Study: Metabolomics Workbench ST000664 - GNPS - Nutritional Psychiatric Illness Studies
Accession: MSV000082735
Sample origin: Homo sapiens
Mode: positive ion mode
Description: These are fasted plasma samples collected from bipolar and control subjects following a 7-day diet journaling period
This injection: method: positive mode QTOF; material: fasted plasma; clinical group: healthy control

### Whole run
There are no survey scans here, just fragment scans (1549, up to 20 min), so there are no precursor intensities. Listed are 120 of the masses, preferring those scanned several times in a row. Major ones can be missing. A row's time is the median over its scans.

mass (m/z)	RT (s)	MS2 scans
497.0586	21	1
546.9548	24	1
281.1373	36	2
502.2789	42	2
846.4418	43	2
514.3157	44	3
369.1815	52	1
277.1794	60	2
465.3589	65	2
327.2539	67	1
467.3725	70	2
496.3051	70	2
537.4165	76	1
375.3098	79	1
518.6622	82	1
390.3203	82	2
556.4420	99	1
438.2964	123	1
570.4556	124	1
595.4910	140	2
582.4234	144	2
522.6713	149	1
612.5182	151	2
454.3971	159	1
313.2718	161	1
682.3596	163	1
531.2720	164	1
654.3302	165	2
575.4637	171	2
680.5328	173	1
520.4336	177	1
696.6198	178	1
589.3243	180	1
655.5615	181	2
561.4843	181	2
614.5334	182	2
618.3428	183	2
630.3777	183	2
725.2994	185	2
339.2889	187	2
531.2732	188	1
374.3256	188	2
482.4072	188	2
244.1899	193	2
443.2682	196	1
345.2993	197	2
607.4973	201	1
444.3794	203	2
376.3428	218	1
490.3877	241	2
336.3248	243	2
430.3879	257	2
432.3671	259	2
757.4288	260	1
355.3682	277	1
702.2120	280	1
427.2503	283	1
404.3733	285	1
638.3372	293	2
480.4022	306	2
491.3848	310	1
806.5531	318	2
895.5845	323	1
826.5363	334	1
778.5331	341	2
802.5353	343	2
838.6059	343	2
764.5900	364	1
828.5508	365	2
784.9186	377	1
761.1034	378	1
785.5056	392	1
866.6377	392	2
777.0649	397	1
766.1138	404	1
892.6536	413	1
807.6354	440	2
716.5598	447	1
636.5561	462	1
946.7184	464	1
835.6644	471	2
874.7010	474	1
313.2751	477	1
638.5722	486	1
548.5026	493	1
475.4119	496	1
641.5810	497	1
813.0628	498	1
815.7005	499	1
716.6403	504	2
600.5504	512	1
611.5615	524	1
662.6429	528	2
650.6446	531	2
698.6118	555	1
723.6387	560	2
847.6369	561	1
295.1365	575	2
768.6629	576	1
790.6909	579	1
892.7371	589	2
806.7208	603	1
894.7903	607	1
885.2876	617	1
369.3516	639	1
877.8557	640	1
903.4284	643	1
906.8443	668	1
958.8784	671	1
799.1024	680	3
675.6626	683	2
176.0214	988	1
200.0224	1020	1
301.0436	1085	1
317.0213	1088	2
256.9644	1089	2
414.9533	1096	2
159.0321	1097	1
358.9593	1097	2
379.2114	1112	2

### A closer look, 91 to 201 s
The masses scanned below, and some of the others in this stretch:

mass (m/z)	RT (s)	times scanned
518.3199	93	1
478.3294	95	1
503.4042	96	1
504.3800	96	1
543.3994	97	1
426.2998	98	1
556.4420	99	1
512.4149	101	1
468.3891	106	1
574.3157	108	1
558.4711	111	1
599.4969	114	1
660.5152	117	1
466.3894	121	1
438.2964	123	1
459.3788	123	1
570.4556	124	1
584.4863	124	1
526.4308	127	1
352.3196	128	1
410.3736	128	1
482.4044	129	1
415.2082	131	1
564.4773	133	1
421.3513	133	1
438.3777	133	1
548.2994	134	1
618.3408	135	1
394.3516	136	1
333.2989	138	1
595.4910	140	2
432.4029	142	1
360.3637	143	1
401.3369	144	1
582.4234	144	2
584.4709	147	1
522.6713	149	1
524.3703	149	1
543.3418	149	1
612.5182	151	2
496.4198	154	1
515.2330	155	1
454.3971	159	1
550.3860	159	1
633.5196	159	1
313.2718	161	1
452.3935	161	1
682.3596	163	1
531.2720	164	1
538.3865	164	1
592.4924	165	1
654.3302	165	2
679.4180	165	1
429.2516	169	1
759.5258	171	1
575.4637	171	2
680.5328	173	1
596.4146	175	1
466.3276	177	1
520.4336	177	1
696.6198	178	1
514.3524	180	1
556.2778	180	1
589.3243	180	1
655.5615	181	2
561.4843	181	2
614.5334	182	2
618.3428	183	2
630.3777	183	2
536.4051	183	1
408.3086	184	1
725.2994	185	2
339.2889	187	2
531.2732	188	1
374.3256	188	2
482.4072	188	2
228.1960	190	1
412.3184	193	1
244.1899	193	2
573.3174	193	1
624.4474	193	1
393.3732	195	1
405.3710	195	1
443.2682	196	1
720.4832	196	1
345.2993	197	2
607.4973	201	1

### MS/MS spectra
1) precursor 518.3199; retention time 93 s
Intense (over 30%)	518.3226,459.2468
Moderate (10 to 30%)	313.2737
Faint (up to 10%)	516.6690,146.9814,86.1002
A weak lead: LPC 16:0, C24H50NO7P, [M+Na]+. (p = 0.63).
Peaks: 146.9814: C2H5NaO4P+; 313.2737: C19H37O3+; 459.2468: C21H41NaO7P+ (C3H9N lost); 518.3226: C24H50NNaO7P+ precursor

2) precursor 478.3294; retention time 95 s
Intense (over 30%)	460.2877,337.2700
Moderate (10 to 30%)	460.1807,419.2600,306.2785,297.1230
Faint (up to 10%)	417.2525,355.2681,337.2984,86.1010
Ion formula probably C24H49NO6P+. This spectrum alone may not be enough to confirm it.

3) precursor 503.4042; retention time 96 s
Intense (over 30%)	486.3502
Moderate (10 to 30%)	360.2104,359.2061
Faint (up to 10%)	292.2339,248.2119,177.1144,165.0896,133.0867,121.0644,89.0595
By mass alone: 133.0867 C6H13O3+, 89.0595 C4H9O2+.

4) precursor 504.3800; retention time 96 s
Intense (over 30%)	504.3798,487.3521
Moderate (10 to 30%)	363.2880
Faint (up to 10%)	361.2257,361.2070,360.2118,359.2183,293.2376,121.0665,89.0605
By mass alone: 89.0605 C4H9O2+. Candidate ion formulas, none certain: C29H50N3O4+ 0.50.

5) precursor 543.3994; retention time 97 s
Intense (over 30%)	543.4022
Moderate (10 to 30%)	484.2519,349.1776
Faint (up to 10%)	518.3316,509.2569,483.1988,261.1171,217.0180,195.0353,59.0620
Ion formula probably C29H55N2O7+. This ion alone may not settle the call.

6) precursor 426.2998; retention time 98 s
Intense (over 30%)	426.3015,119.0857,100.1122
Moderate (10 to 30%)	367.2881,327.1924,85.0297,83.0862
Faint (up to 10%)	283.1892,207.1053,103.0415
Ion formula probably C27H40NO3+. (p = 0.85).
Peaks: 83.0862: C6H11+; 100.1122: C6H14N+; 103.0415: C7H5N+•; 119.0857: C9H11+; 207.1053: C15H13N+•; 367.2881: C25H37NO+•; 426.3015: C27H40NO3+ precursor

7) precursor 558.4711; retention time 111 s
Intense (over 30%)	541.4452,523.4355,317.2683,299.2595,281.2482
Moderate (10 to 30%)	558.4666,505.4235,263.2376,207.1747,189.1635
Ion formula probably C32H64NO6+. (p = 0.89).
Peaks: 189.1635: C14H21+; 207.1747: C14H23O+; 263.2376: C18H31O+; 281.2482: C18H33O2+; 299.2595: C18H35O3+; 317.2683: C18H37O4+; 505.4235: C32H57O4+ (2 H2O + NH3 lost); 523.4355: C32H59O5+ (H2O + NH3 lost); 541.4452: C32H61O6+ (NH3 lost)

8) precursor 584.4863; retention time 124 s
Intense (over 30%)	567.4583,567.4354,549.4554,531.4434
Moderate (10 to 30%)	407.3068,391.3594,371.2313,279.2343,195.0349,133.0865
No confident match or formula.

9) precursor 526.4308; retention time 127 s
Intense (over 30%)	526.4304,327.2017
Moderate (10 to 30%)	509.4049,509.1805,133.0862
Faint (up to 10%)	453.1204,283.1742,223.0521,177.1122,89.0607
Likely formula C27H56O8 ([M+NH4]+, ion C27H60NO8+). (p = 0.92). Class: Organooxygen compounds.
Peaks: 283.1742: C12H27O7+; 327.2017: C14H31O8+; 509.4049: C27H57O8+ (NH3 lost); 526.4304: C27H60NO8+ precursor

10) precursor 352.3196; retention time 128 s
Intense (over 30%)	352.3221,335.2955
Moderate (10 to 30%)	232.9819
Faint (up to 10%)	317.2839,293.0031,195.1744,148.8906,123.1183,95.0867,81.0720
Composition C22H42NO2+; not identified further. (p = 1.00).
Peaks: 95.0867: C7H11+; 195.1744: C13H23O+; 317.2839: C22H37O+ (H2O + NH3 lost); 335.2955: C22H39O2+ (NH3 lost); 352.3221: C22H42NO2+ precursor

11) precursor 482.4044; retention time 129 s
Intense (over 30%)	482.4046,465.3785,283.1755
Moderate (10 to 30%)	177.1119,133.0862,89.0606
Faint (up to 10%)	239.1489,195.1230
Likely formula C25H52O7 ([M+NH4]+, ion C25H56NO7+). (p = 0.94). Class: Organooxygen compounds.
Ranked candidates for C25H52O7 [M+NH4]+: CCCCCCCCCCCCCOCCOCCOCCOCCOCCOCCO (0.20); CCCCCCCCCCCC(C)OCCOCCOCCOCCOCCOCCO (in silico) (0.10); none of these (0.70)
Peaks: 283.1755: C12H27O7+; 465.3785: C25H53O7+ (NH3 lost); 482.4046: C25H56NO7+ precursor

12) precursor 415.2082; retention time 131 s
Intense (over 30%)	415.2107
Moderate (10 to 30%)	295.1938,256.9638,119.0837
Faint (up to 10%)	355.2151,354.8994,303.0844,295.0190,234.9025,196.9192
Ion formula probably C22H32NaO6+.

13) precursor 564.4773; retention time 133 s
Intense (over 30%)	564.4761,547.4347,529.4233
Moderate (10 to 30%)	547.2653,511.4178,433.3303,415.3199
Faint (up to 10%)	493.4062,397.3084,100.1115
By mass alone: 100.1115 C6H14N+.

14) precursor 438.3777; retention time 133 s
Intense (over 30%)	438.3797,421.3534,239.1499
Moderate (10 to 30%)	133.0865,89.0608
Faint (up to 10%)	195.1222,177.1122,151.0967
Likely formula C23H48O6 ([M+NH4]+, ion C23H52NO6+). (p = 0.98). Class: Organooxygen compounds.
Ranked candidates for C23H48O6 [M+NH4]+: 2-[2-[2-[2-(2-tridecoxyethoxy)ethoxy]ethoxy]ethoxy]ethanol, CCCCCCCCCCCCCOCCOCCOCCOCCOCCO (0.20); CCCCCCCCCCCC(C)OCCOCCOCCOCCOCCO (in silico) (0.08); CC(C)CC(C)CCCC(C)CCOCCOCCOCCOCCOCCO (0.03); none of these (0.69)
Peaks: 239.1499: C10H23O6+; 421.3534: C23H49O6+ (NH3 lost); 438.3797: C23H52NO6+ precursor

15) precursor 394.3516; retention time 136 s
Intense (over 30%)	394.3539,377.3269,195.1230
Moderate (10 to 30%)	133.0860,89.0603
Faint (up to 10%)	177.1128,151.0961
Likely formula C21H44O5 ([M+NH4]+, ion C21H48NO5+). (p = 0.95). Class: Organooxygen compounds.
Ranked candidates for C21H44O5 [M+NH4]+: 2-[2-[2-(2-tridecoxyethoxy)ethoxy]ethoxy]ethanol, CCCCCCCCCCCCCOCCOCCOCCOCCO (0.26); 2-[2-[2-[2-(11-methyldodecoxy)ethoxy]ethoxy]ethoxy]ethanol, CC(C)CCCCCCCCCCOCCOCCOCCOCCO (0.03); none of these (0.71)
Peaks: 151.0961: C6H15O4+; 195.1230: C8H19O5+; 377.3269: C21H45O5+ (NH3 lost); 394.3539: C21H48NO5+ precursor

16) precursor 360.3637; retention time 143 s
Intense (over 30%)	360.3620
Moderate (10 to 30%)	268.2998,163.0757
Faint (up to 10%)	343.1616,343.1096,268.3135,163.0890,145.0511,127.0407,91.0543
By mass alone: 91.0543 C7H7+. Commonly read as 91.0543 (benzyl or tropylium), though other structures fit.

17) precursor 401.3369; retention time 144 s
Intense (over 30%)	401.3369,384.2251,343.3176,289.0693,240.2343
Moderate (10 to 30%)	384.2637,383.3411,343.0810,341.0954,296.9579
Unknown.

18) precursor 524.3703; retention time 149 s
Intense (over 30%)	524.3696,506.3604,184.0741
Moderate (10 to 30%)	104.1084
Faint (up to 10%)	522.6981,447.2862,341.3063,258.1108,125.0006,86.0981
[M+H]+ of LPC 18:0, C26H54NO7P (rule-based lipid annotation).
Peaks: 125.0006: C2H6O4P+; 184.0741: C5H15NO4P+; 258.1108: C8H21NO6P+; 341.3063: C21H41O3+; 447.2862: C23H44O6P+; 506.3604: C26H53NO6P+ (H2O lost); 524.3696: C26H55NO7P+ precursor

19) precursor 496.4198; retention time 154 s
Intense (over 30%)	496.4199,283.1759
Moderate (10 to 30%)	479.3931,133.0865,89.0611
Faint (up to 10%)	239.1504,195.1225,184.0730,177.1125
Likely formula C26H54O7 ([M+NH4]+, ion C26H58NO7+). (p = 0.99). Class: Organooxygen compounds.
Peaks: 283.1759: C12H27O7+; 479.3931: C26H55O7+ (NH3 lost); 496.4199: C26H58NO7+ precursor

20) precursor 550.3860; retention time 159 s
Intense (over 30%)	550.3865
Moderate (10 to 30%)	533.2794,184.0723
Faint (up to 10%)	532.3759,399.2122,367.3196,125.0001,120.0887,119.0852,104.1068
Lipid: LPC 20:1 (C28H56NO7P, [M+H]+).
Peaks: 104.1068: C5H14NO+; 119.0852: C9H11+; 125.0001: C2H6O4P+; 367.3196: C23H43O3+; 532.3759: C28H55NO6P+ (H2O lost); 550.3865: C28H57NO7P+ precursor

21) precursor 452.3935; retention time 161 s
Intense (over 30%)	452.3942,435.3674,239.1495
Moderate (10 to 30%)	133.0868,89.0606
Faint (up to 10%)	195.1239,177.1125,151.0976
Likely formula C24H50O6 ([M+NH4]+, ion C24H54NO6+). (p = 0.98). Class: Organooxygen compounds.
Ranked candidates for C24H50O6 [M+NH4]+: CCCCCCCCCCCCCCOCCOCCOCCOCCOCCO (0.43); CCCCCCCCCCCCC(C)OCCOCCOCCOCCOCCO (in silico) (0.05); none of these (0.52)
Peaks: 239.1495: C10H23O6+; 435.3674: C24H51O6+ (NH3 lost); 452.3942: C24H54NO6+ precursor

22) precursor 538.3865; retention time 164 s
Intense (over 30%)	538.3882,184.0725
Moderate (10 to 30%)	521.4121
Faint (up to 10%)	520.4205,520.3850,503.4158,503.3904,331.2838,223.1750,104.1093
Composition C27H57NO7P+; not identified further. This scan alone may not settle the call. (p = 0.91).
Peaks: 331.2838: C19H39O4+; 538.3882: C27H57NO7P+ precursor

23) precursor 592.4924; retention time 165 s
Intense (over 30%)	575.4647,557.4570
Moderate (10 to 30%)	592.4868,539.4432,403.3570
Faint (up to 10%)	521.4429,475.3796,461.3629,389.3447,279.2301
Likely formula C36H62O5 ([M+NH4]+, ion C36H66NO5+). (p = 0.93).
Peaks: 389.3447: C26H45O2+; 403.3570: C27H47O2+; 461.3629: C29H49O4+; 475.3796: C30H51O4+; 557.4570: C36H61O4+ (H2O + NH3 lost); 575.4647: C36H63O5+ (NH3 lost)

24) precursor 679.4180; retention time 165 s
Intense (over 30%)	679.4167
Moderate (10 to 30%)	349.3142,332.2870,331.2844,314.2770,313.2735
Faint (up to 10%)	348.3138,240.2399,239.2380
Ion formula probably C39H60NaO8+. This ion alone may not settle the call.

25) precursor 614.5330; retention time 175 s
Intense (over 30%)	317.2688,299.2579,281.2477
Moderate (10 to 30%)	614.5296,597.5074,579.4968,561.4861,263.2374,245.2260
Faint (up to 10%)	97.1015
Likely formula C36H68O6 ([M+NH4]+, ion C36H72NO6+). (p = 0.91).
Peaks: 245.2260: C18H29+; 263.2374: C18H31O+; 281.2477: C18H33O2+; 299.2579: C18H35O3+; 317.2688: C18H37O4+; 561.4861: C36H65O4+ (2 H2O + NH3 lost); 579.4968: C36H67O5+ (H2O + NH3 lost); 597.5074: C36H69O6+ (NH3 lost)

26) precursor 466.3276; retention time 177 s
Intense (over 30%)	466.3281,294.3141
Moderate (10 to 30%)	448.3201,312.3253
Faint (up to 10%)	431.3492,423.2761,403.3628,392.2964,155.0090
Ion formula probably C23H49NO6P+. This scan alone may not settle the call.

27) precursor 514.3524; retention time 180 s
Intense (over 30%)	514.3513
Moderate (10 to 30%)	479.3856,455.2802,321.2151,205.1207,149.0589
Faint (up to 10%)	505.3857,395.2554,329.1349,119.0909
Ion formula probably C31H48NO5+. This spectrum alone may not be enough to confirm it.

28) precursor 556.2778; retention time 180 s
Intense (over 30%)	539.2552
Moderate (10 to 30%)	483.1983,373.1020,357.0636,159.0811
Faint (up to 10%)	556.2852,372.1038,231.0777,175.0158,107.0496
Mass differences fit NH3 to 539.2552. Candidate ion formulas, none certain: C30H39FN3O6+ 0.15; C31H39N3NaO5+ 0.12.

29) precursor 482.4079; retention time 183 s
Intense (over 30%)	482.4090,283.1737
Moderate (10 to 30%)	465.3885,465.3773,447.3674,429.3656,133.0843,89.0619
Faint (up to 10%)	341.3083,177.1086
Ion formula probably C25H56NO7+. This scan alone may not settle the call.

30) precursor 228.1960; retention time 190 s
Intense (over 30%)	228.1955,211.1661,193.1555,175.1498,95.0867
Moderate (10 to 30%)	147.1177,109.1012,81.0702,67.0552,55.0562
Composition C13H26NO2+; not identified further. (p = 1.00). Class: Fatty Acyls.
Peaks: 67.0552: C5H7+; 81.0702: C6H9+; 95.0867: C7H11+; 109.1012: C8H13+; 147.1177: C11H15+; 175.1498: C13H19+ (2 H2O + NH3 lost); 228.1955: C13H26NO2+ precursor

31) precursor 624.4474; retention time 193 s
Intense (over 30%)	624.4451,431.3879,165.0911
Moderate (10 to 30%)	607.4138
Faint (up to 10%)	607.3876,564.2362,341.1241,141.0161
Likely formula C35H58O8 ([M+NH4]+, ion C35H62NO8+). (p = 1.00). Class: Prenol lipids.
Ranked candidates for C35H58O8 [M+NH4]+: Cc1c(C)c2c(c(C)c1OC1OC(C(=O)O)C(O)C(O)C1O)CCC(C)(CCCC(C)CCCC(C)CCCC(C)C)O2 (in silico) (0.23); none of these (0.77)
Peaks: 165.0911: C10H13O2+; 431.3879: C29H51O2+; 624.4451: C35H62NO8+ precursor

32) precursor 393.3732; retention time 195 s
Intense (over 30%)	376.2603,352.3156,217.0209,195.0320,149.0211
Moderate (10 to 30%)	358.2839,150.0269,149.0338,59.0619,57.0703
By mass alone: 57.0703 C4H9+.

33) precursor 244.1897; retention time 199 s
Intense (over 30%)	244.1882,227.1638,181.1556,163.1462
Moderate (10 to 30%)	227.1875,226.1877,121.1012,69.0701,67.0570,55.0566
Mass differences fit NH3 to 227.1638. By mass alone: 69.0701 C5H9+.

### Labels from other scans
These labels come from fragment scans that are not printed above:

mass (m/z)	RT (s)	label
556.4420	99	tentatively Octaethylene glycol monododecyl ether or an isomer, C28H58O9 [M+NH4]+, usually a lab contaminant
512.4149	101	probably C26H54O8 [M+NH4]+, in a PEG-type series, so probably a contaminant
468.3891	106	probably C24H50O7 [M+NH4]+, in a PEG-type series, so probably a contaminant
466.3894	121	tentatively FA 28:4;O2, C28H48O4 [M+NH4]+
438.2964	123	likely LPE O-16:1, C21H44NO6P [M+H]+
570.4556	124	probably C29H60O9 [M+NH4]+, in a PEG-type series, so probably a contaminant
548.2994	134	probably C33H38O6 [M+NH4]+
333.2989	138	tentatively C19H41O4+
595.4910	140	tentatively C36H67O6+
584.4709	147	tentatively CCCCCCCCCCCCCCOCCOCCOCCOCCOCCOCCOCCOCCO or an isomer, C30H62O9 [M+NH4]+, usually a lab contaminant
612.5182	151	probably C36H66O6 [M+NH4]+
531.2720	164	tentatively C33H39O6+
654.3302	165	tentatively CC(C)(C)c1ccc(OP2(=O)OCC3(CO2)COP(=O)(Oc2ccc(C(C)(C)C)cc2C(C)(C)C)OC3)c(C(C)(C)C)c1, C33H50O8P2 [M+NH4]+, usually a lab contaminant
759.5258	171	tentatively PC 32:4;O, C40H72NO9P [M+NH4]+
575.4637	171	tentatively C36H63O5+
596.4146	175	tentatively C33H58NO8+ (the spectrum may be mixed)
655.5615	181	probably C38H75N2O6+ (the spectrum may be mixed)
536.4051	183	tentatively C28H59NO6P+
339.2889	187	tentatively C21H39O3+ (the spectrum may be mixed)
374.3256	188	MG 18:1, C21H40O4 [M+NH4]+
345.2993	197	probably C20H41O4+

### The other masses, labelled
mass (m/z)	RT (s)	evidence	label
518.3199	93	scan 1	tentatively LPC 16:0, C24H50NO7P [M+Na]+
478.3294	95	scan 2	tentatively C24H49NO6P+
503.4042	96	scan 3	not assigned
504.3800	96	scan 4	not assigned
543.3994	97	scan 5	tentatively C29H55N2O7+
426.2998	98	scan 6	tentatively C27H40NO3+
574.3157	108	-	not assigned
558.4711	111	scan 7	tentatively C32H64NO6+
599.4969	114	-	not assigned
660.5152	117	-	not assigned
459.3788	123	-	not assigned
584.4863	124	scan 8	not assigned
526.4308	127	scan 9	probably C27H56O8 [M+NH4]+, in a PEG-type series, so probably a contaminant
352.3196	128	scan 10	C22H42NO2+
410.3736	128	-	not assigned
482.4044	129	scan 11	probably C25H52O7 [M+NH4]+, in a PEG-type series, so probably a contaminant
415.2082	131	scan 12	tentatively C22H32NaO6+
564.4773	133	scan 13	not assigned
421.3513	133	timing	probably [M+H]+ of the molecule that gives 438.3777 (C23H48O6), in a PEG-type series, so probably a contaminant
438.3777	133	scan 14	probably C23H48O6 [M+NH4]+, in a PEG-type series, so probably a contaminant
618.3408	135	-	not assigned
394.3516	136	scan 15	probably C21H44O5 [M+NH4]+, in a PEG-type series, so probably a contaminant
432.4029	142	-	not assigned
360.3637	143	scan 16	not assigned
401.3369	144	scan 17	not assigned
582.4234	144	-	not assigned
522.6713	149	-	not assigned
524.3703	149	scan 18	LPC 18:0, C26H54NO7P [M+H]+
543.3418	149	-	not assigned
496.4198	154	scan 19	probably C26H54O7 [M+NH4]+, in a PEG-type series, so probably a contaminant
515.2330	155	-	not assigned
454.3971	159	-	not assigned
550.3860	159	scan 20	LPC 20:1, C28H56NO7P [M+H]+
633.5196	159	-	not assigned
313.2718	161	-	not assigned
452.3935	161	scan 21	probably C24H50O6 [M+NH4]+, in a PEG-type series, so probably a contaminant
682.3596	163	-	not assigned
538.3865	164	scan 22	probably C27H57NO7P+
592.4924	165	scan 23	probably C36H62O5 [M+NH4]+
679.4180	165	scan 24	tentatively C39H60NaO8+
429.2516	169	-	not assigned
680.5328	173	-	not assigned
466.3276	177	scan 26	tentatively C23H49NO6P+
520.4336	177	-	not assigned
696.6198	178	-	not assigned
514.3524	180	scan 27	tentatively C31H48NO5+
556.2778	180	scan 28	not assigned
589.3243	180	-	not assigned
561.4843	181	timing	probably [M+H-2H2O]+ of the molecule that gives 614.5334 (C36H68O6)
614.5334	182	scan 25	probably C36H68O6 [M+NH4]+
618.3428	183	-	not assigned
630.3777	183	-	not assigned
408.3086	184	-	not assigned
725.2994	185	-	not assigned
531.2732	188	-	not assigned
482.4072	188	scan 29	tentatively C25H56NO7+
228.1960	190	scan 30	C13H26NO2+
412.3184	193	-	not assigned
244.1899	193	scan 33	not assigned
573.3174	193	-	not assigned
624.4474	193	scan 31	probably C35H58O8 [M+NH4]+
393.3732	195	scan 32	not assigned
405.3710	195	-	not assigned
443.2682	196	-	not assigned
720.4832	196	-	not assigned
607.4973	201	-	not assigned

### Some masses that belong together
- At 133 s, 2 masses probably come from one molecule, C23H48O6, in a PEG-type series, so probably a contaminant: 438.3777 [M+NH4]+ and 421.3513 [M+H]+.
- At 182 s, 2 masses probably come from one molecule, C36H68O6: 614.5334 [M+NH4]+ and 561.4843 [M+H-2H2O]+.